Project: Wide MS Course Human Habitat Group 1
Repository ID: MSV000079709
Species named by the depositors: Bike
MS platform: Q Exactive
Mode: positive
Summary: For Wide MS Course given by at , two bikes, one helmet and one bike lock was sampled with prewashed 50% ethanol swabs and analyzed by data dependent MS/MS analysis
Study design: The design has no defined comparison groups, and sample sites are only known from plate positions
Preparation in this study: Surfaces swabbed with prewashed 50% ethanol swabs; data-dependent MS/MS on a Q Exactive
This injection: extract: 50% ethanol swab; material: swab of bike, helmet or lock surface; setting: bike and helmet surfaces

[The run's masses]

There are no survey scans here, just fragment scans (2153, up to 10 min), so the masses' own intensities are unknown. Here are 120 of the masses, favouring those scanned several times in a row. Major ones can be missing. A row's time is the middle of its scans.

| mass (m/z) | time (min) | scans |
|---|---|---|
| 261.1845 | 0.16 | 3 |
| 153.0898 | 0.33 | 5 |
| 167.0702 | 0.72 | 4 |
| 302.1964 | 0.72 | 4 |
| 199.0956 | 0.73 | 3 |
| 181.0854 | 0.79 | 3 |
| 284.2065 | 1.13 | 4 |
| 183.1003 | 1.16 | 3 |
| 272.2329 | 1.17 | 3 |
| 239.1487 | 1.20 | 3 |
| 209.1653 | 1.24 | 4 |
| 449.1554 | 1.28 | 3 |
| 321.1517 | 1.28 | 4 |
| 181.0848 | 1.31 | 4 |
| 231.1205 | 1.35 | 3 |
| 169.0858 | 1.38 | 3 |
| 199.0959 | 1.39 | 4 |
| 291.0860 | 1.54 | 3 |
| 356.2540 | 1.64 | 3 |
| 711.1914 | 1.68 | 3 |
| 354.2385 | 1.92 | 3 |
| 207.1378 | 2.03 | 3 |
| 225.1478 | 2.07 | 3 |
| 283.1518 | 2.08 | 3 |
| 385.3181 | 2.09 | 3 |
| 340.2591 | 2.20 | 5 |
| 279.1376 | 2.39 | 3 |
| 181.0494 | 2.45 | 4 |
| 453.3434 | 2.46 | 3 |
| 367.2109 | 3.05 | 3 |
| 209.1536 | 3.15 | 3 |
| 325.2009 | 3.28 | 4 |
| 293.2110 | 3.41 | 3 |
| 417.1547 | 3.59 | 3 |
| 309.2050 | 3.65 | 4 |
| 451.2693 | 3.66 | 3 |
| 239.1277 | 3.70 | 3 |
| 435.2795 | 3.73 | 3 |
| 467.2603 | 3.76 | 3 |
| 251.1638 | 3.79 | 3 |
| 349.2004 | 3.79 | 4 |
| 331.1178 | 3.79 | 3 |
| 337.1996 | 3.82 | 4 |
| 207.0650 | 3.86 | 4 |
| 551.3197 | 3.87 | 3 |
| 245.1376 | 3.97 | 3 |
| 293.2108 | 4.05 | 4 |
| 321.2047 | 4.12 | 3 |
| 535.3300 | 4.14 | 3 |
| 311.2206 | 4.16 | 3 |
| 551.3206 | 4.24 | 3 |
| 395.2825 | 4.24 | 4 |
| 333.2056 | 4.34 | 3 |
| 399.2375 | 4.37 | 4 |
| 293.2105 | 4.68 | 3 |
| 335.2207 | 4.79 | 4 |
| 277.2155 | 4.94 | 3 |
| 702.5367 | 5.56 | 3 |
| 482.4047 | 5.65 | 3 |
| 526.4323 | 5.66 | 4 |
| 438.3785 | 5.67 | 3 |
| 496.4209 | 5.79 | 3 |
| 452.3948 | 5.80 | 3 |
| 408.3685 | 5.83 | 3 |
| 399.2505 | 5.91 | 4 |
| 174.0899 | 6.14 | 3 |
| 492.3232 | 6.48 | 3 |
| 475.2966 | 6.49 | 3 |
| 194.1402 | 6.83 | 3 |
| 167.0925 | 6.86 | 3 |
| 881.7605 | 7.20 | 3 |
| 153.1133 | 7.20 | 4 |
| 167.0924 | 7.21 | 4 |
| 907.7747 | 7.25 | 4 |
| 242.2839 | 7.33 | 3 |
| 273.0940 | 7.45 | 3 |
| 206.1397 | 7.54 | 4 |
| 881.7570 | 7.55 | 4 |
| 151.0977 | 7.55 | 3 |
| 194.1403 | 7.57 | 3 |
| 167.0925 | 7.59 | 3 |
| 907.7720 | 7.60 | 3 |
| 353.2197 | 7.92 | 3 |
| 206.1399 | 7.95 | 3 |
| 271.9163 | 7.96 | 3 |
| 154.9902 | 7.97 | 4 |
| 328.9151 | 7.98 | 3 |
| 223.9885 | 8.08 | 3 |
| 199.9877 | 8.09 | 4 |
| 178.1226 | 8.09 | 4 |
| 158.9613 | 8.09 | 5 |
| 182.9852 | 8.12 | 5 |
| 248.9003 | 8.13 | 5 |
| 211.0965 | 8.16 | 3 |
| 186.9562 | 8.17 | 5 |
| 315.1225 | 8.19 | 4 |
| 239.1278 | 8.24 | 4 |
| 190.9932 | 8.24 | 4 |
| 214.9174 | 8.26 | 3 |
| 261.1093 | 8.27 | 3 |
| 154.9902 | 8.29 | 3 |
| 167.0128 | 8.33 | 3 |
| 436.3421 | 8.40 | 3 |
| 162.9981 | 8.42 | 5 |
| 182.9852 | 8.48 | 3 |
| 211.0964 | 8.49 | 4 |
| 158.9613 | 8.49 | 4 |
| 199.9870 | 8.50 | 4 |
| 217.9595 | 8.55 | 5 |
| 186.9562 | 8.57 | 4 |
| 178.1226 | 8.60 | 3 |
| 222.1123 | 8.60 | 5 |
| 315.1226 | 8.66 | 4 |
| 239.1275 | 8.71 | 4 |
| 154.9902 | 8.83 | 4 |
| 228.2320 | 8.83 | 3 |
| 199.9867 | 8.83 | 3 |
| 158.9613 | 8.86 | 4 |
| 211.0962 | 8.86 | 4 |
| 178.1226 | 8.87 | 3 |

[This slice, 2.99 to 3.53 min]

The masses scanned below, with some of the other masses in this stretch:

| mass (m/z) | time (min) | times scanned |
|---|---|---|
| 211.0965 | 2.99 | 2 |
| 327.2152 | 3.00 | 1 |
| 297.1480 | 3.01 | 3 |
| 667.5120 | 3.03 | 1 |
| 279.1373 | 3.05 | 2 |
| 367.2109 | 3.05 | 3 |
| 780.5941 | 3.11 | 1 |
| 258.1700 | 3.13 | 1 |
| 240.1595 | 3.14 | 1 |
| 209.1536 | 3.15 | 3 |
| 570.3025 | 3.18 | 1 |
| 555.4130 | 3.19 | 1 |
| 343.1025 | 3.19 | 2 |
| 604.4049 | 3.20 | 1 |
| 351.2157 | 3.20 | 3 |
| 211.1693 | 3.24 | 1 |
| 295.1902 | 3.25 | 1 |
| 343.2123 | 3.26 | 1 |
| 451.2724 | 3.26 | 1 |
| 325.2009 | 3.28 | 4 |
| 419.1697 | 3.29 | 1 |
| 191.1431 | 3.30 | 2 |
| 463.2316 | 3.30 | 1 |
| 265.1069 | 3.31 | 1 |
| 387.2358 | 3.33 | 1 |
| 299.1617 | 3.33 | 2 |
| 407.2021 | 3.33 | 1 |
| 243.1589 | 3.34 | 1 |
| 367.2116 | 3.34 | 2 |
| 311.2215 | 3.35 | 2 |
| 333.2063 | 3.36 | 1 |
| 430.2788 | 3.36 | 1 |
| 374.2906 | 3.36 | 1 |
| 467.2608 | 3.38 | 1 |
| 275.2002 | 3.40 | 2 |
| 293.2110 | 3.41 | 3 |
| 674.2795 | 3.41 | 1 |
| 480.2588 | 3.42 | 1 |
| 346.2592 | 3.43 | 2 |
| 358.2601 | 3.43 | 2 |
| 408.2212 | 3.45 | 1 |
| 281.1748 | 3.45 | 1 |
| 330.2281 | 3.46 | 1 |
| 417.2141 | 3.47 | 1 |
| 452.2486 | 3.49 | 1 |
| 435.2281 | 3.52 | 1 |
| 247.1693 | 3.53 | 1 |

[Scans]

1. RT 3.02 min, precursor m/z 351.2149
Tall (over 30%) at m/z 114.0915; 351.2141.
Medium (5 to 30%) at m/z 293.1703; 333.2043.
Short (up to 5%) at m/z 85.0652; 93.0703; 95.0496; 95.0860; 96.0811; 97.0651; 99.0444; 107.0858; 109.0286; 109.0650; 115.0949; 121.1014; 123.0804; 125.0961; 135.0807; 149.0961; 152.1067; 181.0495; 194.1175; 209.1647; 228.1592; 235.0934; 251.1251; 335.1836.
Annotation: Low-mass fragments fit 114.0915 C6H12NO+, 109.0650 C7H9O+, 109.0286 C6H5O2+, 107.0858 C8H11+, 99.0444 C5H7O2+, 96.0811 C6H10N+, 95.0496 C6H7O+.

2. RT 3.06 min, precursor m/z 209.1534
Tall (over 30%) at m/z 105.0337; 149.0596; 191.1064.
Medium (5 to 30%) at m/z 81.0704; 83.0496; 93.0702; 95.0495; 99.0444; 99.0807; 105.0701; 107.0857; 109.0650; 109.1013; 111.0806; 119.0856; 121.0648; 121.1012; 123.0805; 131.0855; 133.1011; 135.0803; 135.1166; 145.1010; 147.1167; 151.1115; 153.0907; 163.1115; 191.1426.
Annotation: C13H21O2+; most likely C13H20O2 as [M+H]+. No structure assigned. Confidence 0.94.
Assigned peaks:
- 81.0704 = C6H9+
- 83.0496 = C5H7O+
- 93.0702 = C7H9+
- 95.0495 = C6H7O+
- 99.0444 = C5H7O2+
- 99.0807 = C6H11O+
- 105.0337 = C7H5O+
- 105.0701 = C8H9+
- 107.0857 = C8H11+
- 109.0650 = C7H9O+
- 109.1013 = C8H13+
- 111.0806 = C7H11O+ (C6H10O lost)
- 119.0856 = C9H11+ (C4H10O2 lost)
- 121.0648 = C8H9O+ (C5H12O lost)
- 121.1012 = C9H13+ (C4H8O2 lost)
- 131.0855 = C10H11+
- 133.1011 = C10H13+ (C3H8O2 lost)
- 135.1166 = C10H15+ (C3H6O2 lost)
- 145.1010 = C11H13+
- 147.1167 = C11H15+ (C2H6O2 lost)
- 151.1115 = C10H15O+ (C3H6O lost)
- 153.0907 = C9H13O2+ (C4H8 lost)
- 163.1115 = C11H15O+ (C2H6O lost)
- 191.1426 = C13H19O+ (H2O lost)

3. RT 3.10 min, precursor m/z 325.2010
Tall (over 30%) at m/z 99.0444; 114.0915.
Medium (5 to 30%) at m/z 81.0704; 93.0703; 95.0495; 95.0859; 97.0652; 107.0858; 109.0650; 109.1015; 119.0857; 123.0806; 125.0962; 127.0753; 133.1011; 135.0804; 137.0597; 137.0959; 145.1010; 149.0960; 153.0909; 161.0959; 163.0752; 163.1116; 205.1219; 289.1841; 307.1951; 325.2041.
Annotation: C18H29O5+; most likely C18H28O5 as [M+H]+. No structure assigned. This scan alone may not settle the call. Confidence 0.73.
Assigned peaks:
- 81.0704 = C6H9+
- 93.0703 = C7H9+
- 95.0495 = C6H7O+
- 95.0859 = C7H11+
- 97.0652 = C6H9O+
- 99.0444 = C5H7O2+
- 107.0858 = C8H11+
- 109.0650 = C7H9O+
- 109.1015 = C8H13+
- 119.0857 = C9H11+
- 127.0753 = C7H11O2+
- 133.1011 = C10H13+
- 137.0597 = C8H9O2+
- 137.0959 = C9H13O+
- 145.1010 = C11H13+
- 149.0960 = C10H13O+
- 153.0909 = C9H13O2+
- 161.0959 = C11H13O+
- 163.0752 = C10H11O2+
- 163.1116 = C11H15O+
- 205.1219 = C13H17O2+
- 325.2041 = C18H29O5+ (precursor)

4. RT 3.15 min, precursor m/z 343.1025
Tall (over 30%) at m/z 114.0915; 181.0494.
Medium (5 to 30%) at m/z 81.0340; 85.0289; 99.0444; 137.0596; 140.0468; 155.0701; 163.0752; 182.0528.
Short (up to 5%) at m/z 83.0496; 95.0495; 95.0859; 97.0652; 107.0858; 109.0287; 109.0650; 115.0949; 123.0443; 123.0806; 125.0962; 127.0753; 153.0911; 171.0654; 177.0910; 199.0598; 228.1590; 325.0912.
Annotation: C15H19O9+; most likely C15H18O9 as [M+H]+. No structure assigned. Confidence 0.78.
Assigned peaks:
- 81.0340 = C5H5O+
- 85.0289 = C4H5O2+
- 95.0495 = C6H7O+
- 99.0444 = C5H7O2+
- 109.0650 = C7H9O+
- 127.0753 = C7H11O2+
- 137.0596 = C8H9O2+
- 155.0701 = C8H11O3+
- 163.0752 = C10H11O2+
- 177.0910 = C11H13O2+
- 181.0494 = C9H9O4+
- 199.0598 = C9H11O5+
- 325.0912 = C15H17O8+ (H2O lost)

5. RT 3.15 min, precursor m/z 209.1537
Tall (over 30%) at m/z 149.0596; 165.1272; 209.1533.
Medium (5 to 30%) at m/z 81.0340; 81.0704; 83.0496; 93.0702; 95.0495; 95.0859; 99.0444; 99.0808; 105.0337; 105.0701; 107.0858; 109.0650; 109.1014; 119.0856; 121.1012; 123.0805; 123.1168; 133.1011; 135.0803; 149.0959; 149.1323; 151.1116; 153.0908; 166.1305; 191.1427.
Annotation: C13H21O2+; most likely C13H20O2 as [M+H]+. No structure assigned. Confidence 0.86.
Assigned peaks:
- 81.0340 = C5H5O+
- 81.0704 = C6H9+
- 83.0496 = C5H7O+
- 93.0702 = C7H9+
- 95.0495 = C6H7O+
- 95.0859 = C7H11+
- 99.0444 = C5H7O2+
- 99.0808 = C6H11O+
- 105.0337 = C7H5O+
- 105.0701 = C8H9+
- 107.0858 = C8H11+
- 109.0650 = C7H9O+
- 109.1014 = C8H13+
- 119.0856 = C9H11+ (C4H10O2 lost)
- 121.1012 = C9H13+ (C4H8O2 lost)
- 123.1168 = C9H15+ (C4H6O2 lost)
- 133.1011 = C10H13+ (C3H8O2 lost)
- 149.0959 = C10H13O+ (C3H8O lost)
- 149.1323 = C11H17+ (C2H4O2 lost)
- 151.1116 = C10H15O+ (C3H6O lost)
- 153.0908 = C9H13O2+ (C4H8 lost)
- 165.1272 = C11H17O+ (C2H4O lost)
- 191.1427 = C13H19O+ (H2O lost)
- 209.1533 = C13H21O2+ (precursor)

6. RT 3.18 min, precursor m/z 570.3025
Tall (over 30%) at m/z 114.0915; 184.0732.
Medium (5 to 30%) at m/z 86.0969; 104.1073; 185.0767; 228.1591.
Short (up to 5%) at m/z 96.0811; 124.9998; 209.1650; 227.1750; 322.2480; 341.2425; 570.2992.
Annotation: Low-mass fragments fit 114.0915 C6H12NO+, 104.1073 C5H14NO+, 86.0969 C5H12N+.

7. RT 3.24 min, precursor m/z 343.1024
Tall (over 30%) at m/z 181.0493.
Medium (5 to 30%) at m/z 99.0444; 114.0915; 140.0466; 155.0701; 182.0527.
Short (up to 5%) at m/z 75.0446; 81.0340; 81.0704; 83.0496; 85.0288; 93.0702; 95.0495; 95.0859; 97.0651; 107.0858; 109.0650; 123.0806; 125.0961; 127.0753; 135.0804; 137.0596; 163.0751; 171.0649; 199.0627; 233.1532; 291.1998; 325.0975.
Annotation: Ion formula probably C15H19O9+. Confidence 0.61.
Assigned peaks:
- 85.0288 = C4H5O2+
- 95.0495 = C6H7O+
- 99.0444 = C5H7O2+
- 109.0650 = C7H9O+
- 155.0701 = C8H11O3+
- 181.0493 = C9H9O4+

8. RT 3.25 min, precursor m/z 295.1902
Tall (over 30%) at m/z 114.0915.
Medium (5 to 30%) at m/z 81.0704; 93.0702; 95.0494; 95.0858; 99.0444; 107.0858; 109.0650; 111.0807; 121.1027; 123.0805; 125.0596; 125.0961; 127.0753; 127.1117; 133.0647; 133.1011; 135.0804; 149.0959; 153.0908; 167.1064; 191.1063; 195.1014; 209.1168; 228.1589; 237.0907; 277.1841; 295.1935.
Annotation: C17H27O4+; most likely C17H26O4 as [M+H]+. No structure assigned. Confidence 0.87.
Assigned peaks:
- 81.0704 = C6H9+
- 93.0702 = C7H9+
- 95.0494 = C6H7O+
- 95.0858 = C7H11+
- 99.0444 = C5H7O2+
- 107.0858 = C8H11+
- 109.0650 = C7H9O+
- 111.0807 = C7H11O+
- 125.0596 = C7H9O2+
- 127.0753 = C7H11O2+
- 127.1117 = C8H15O+
- 133.0647 = C9H9O+
- 133.1011 = C10H13+
- 149.0959 = C10H13O+
- 153.0908 = C9H13O2+
- 167.1064 = C10H15O2+
- 191.1063 = C12H15O2+
- 195.1014 = C11H15O3+
- 209.1168 = C12H17O3+ (C5H10O lost)
- 295.1935 = C17H27O4+ (precursor)

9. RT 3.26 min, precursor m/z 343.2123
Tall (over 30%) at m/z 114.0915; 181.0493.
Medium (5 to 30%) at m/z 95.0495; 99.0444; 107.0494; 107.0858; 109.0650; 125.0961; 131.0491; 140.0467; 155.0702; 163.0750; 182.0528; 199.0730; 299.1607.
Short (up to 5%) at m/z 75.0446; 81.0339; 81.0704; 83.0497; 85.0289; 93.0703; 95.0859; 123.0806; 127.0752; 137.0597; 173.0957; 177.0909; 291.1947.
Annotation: Ion formula probably C18H31O6+. This scan alone may not settle the call. Confidence 0.76.
Assigned peaks:
- 75.0446 = C3H7O2+
- 81.0704 = C6H9+
- 83.0497 = C5H7O+
- 85.0289 = C4H5O2+
- 93.0703 = C7H9+
- 95.0495 = C6H7O+
- 95.0859 = C7H11+
- 99.0444 = C5H7O2+
- 107.0494 = C7H7O+
- 107.0858 = C8H11+
- 109.0650 = C7H9O+
- 127.0752 = C7H11O2+
- 131.0491 = C9H7O+
- 137.0597 = C8H9O2+
- 155.0702 = C8H11O3+
- 163.0750 = C10H11O2+
- 173.0957 = C12H13O+
- 177.0909 = C11H13O2+
- 181.0493 = C9H9O4+

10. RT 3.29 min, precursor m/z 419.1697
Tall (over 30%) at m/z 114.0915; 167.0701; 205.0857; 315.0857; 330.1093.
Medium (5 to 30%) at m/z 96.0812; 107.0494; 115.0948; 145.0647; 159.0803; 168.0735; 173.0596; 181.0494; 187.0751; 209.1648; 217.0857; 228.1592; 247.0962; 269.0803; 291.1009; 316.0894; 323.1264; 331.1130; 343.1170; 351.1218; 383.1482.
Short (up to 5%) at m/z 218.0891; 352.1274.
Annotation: [M+H]+ of C22H26O8; probably syringaresinol, COc1cc(C2OCC3C(c4cc(OC)c(O)c(OC)c4)OCC23)cc(OC)c1O or a near isomer. Confidence 0.77.
Ranked candidates for C22H26O8 [M+H]+:
- syringaresinol, COc1cc(C2OCC3C(c4cc(OC)c(O)c(OC)c4)OCC23)cc(OC)c1O 32%
- something else 68%
Assigned peaks:
- 107.0494 = C7H7O+
- 145.0647 = C10H9O+
- 159.0803 = C11H11O+
- 167.0701 = C9H11O3+
- 173.0596 = C11H9O2+
- 181.0494 = C9H9O4+
- 187.0751 = C12H11O2+
- 205.0857 = C12H13O3+
- 217.0857 = C13H13O3+
- 247.0962 = C14H15O4+
- 269.0803 = C16H13O4+
- 291.1009 = C19H15O3+
- 315.0857 = C17H15O6+
- 330.1093 = C18H18O6+•
- 343.1170 = C19H19O6+ (C3H8O2 lost)
- 351.1218 = C21H19O5+
- 383.1482 = C22H23O6+ (2 H2O lost)

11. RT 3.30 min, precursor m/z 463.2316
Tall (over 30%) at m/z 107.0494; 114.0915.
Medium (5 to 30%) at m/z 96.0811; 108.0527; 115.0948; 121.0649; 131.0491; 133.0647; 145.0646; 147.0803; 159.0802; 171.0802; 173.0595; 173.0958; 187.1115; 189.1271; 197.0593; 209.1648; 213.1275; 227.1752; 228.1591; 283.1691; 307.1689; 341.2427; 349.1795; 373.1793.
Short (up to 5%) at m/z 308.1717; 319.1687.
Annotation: The ion is C25H35O8+. Confidence 0.93.
Assigned peaks:
- 107.0494 = C7H7O+
- 121.0649 = C8H9O+
- 131.0491 = C9H7O+
- 133.0647 = C9H9O+
- 145.0646 = C10H9O+
- 147.0803 = C10H11O+
- 159.0802 = C11H11O+
- 171.0802 = C12H11O+
- 173.0595 = C11H9O2+
- 173.0958 = C12H13O+
- 187.1115 = C13H15O+
- 189.1271 = C13H17O+
- 197.0593 = C13H9O2+
- 213.1275 = C15H17O+
- 283.1691 = C19H23O2+
- 319.1687 = C22H23O2+
- 349.1795 = C23H25O3+
- 373.1793 = C25H25O3+

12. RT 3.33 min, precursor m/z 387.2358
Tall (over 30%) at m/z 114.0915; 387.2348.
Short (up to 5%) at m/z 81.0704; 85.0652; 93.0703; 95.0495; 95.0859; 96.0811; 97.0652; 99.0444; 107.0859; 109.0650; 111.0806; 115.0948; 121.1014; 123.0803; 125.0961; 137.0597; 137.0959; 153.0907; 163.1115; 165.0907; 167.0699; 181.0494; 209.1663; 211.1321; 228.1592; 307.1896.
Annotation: Ion formula probably C18H36NaO7+. This ion alone may not settle the call.

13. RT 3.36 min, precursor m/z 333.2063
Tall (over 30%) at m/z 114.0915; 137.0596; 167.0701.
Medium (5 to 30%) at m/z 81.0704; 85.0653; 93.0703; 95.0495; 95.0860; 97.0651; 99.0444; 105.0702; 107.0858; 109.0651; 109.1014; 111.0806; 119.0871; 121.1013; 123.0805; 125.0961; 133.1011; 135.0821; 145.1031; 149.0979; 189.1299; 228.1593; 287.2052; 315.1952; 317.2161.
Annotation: C20H29O4+; most likely C20H28O4 as [M+H]+. No structure assigned. Confidence 0.72.
Assigned peaks:
- 81.0704 = C6H9+
- 85.0653 = C5H9O+
- 93.0703 = C7H9+
- 95.0495 = C6H7O+
- 95.0860 = C7H11+
- 97.0651 = C6H9O+
- 99.0444 = C5H7O2+
- 105.0702 = C8H9+
- 107.0858 = C8H11+
- 109.0651 = C7H9O+
- 109.1014 = C8H13+
- 111.0806 = C7H11O+
- 121.1013 = C9H13+
- 133.1011 = C10H13+
- 137.0596 = C8H9O2+
- 167.0701 = C9H11O3+
- 315.1952 = C20H27O3+ (H2O lost)

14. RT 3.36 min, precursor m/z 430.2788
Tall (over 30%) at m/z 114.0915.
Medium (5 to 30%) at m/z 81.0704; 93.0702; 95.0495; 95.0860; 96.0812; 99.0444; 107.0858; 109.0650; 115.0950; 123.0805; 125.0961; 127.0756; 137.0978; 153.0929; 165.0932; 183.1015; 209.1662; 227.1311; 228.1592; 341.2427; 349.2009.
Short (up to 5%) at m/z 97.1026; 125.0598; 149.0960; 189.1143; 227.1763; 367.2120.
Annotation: Low-mass fragments fit 127.0756 C7H11O2+, 114.0915 C6H12NO+, 109.0650 C7H9O+, 107.0858 C8H11+, 99.0444 C5H7O2+, 96.0812 C6H10N+, 95.0860 C7H11+, 95.0495 C6H7O+, 93.0702 C7H9+, 81.0704 C6H9+. Candidate ion formulas, none certain: C22H40NO7+, score 0.49.

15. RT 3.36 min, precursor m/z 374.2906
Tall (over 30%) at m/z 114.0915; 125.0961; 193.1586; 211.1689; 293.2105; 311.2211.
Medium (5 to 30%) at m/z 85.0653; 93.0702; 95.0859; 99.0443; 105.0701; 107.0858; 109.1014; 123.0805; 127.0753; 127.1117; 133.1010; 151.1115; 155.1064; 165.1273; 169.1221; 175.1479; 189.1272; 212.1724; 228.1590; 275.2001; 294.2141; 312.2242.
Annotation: Ion formula probably C20H40NO5+. This ion alone may not settle the call. Confidence 0.54.
Assigned peaks:
- 85.0653 = C5H9O+
- 93.0702 = C7H9+
- 95.0859 = C7H11+
- 99.0443 = C5H7O2+
- 105.0701 = C8H9+
- 107.0858 = C8H11+
- 109.1014 = C8H13+
- 114.0915 = C6H12NO+
- 127.0753 = C7H11O2+
- 127.1117 = C8H15O+
- 133.1010 = C10H13+
- 151.1115 = C10H15O+
- 155.1064 = C9H15O2+
- 165.1273 = C11H17O+
- 169.1221 = C10H17O2+
- 175.1479 = C13H19+
- 189.1272 = C13H17O+
- 193.1586 = C13H21O+
- 211.1689 = C13H23O2+
- 228.1590 = C12H22NO3+
- 275.2001 = C18H27O2+
- 293.2105 = C18H29O3+
- 311.2211 = C18H31O4+

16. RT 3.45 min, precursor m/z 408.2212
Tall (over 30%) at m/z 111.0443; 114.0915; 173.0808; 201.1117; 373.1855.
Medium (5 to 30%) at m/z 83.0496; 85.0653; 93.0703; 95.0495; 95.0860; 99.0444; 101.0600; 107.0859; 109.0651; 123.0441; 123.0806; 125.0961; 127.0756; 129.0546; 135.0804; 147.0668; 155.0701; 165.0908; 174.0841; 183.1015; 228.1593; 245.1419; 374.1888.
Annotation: Ion formula probably C18H34NO9+. This scan alone may not settle the call. Confidence 0.64.
Assigned peaks:
- 83.0496 = C5H7O+
- 85.0653 = C5H9O+
- 93.0703 = C7H9+
- 95.0495 = C6H7O+
- 95.0860 = C7H11+
- 99.0444 = C5H7O2+
- 101.0600 = C5H9O2+
- 107.0859 = C8H11+
- 109.0651 = C7H9O+
- 111.0443 = C6H7O2+
- 123.0441 = C7H7O2+
- 127.0756 = C7H11O2+
- 129.0546 = C6H9O3+
- 155.0701 = C8H11O3+
- 165.0908 = C10H13O2+
- 173.0808 = C8H13O4+
- 183.1015 = C10H15O3+
- 201.1117 = C10H17O4+
- 228.1593 = C12H22NO3+
- 245.1419 = C15H19NO2+•
- 373.1855 = C18H29O8+ (H2O + NH3 lost)

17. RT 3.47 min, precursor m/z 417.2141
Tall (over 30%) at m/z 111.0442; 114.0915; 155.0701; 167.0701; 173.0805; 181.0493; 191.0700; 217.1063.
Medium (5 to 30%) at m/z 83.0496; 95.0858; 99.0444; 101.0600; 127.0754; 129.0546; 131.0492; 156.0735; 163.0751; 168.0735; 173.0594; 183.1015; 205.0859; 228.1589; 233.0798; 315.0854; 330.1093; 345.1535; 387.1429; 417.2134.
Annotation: Low-mass fragments fit 129.0546 C6H9O3+, 127.0754 C7H11O2+, 114.0915 C6H12NO+, 111.0442 C6H7O2+, 101.0600 C5H9O2+, 99.0444 C5H7O2+, 95.0858 C7H11+, 83.0496 C5H7O+. Candidate ion formulas, none certain: C19H34N2O6P+, score 0.12.

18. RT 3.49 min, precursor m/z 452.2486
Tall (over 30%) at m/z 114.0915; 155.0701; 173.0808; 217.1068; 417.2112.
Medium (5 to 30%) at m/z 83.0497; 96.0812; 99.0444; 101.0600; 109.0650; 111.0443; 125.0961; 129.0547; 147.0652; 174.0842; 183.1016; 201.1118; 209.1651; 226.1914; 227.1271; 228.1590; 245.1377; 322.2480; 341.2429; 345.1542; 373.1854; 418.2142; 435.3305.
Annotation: Ion formula probably C20H38NO10+. Confidence 0.83.
Assigned peaks:
- 83.0497 = C5H7O+
- 96.0812 = C6H10N+
- 99.0444 = C5H7O2+
- 101.0600 = C5H9O2+
- 109.0650 = C7H9O+
- 111.0443 = C6H7O2+
- 114.0915 = C6H12NO+
- 129.0547 = C6H9O3+
- 147.0652 = C6H11O4+
- 155.0701 = C8H11O3+
- 173.0808 = C8H13O4+
- 183.1016 = C10H15O3+
- 201.1118 = C10H17O4+
- 217.1068 = C10H17O5+
- 227.1271 = C12H19O4+
- 228.1590 = C12H22NO3+
- 245.1377 = C12H21O5+
- 373.1854 = C18H29O8+
- 417.2112 = C20H33O9+ (H2O + NH3 lost)

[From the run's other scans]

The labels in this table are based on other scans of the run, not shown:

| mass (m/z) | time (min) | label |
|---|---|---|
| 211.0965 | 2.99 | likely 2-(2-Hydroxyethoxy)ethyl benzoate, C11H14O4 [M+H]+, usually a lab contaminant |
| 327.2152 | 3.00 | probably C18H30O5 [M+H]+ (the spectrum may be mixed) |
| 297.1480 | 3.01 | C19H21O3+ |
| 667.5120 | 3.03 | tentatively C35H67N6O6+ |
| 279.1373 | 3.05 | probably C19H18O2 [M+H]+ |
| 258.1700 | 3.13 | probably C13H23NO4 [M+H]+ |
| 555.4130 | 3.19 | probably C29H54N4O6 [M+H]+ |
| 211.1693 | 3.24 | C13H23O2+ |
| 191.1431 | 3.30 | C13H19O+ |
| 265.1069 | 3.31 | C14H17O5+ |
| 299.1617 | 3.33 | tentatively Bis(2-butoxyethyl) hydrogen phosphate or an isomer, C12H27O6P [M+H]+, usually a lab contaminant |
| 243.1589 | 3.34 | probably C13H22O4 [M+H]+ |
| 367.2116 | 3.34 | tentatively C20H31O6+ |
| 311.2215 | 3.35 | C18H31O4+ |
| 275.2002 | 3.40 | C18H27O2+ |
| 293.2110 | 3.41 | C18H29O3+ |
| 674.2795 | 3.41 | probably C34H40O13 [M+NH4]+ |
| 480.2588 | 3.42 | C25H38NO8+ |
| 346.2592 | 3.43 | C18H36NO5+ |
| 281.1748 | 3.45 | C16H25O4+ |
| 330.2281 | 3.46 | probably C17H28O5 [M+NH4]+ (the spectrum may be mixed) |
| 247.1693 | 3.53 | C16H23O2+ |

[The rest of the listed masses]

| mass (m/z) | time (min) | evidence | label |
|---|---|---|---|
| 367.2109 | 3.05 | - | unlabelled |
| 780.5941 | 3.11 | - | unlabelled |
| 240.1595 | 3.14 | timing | probably [M+H-H2O]+ of the molecule that gives 258.1700 (C13H23NO4) |
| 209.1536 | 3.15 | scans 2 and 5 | probably C13H20O2 [M+H]+ |
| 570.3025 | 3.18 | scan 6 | unlabelled |
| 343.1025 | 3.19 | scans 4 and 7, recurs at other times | probably C15H18O9 [M+H]+ (perhaps background, or a peak's tail) |
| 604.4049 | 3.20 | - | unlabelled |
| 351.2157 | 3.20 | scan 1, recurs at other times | unlabelled (perhaps background, or a peak's tail) |
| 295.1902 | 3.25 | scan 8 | probably C17H26O4 [M+H]+ |
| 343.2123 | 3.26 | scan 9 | tentatively C18H31O6+ |
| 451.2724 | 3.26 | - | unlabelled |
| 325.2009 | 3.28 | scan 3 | probably C18H28O5 [M+H]+ |
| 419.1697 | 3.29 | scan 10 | likely syringaresinol or an isomer, C22H26O8 [M+H]+ |
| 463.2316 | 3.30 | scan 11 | C25H35O8+ |
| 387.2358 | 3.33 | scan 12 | tentatively C18H36NaO7+ |
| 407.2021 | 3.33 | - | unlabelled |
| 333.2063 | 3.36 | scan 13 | probably C20H28O4 [M+H]+ |
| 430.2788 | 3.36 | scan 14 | unlabelled |
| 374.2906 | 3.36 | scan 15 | tentatively C20H40NO5+ |
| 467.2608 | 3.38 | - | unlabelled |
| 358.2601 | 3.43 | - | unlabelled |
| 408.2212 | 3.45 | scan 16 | tentatively C18H34NO9+ |
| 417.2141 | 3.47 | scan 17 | unlabelled |
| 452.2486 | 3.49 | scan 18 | tentatively C20H38NO10+ |
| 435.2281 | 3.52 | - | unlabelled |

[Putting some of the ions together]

- At 3.13 min, 2 masses probably come from one molecule, C13H23NO4: 258.1700 [M+H]+ and 240.1595 [M+H-H2O]+.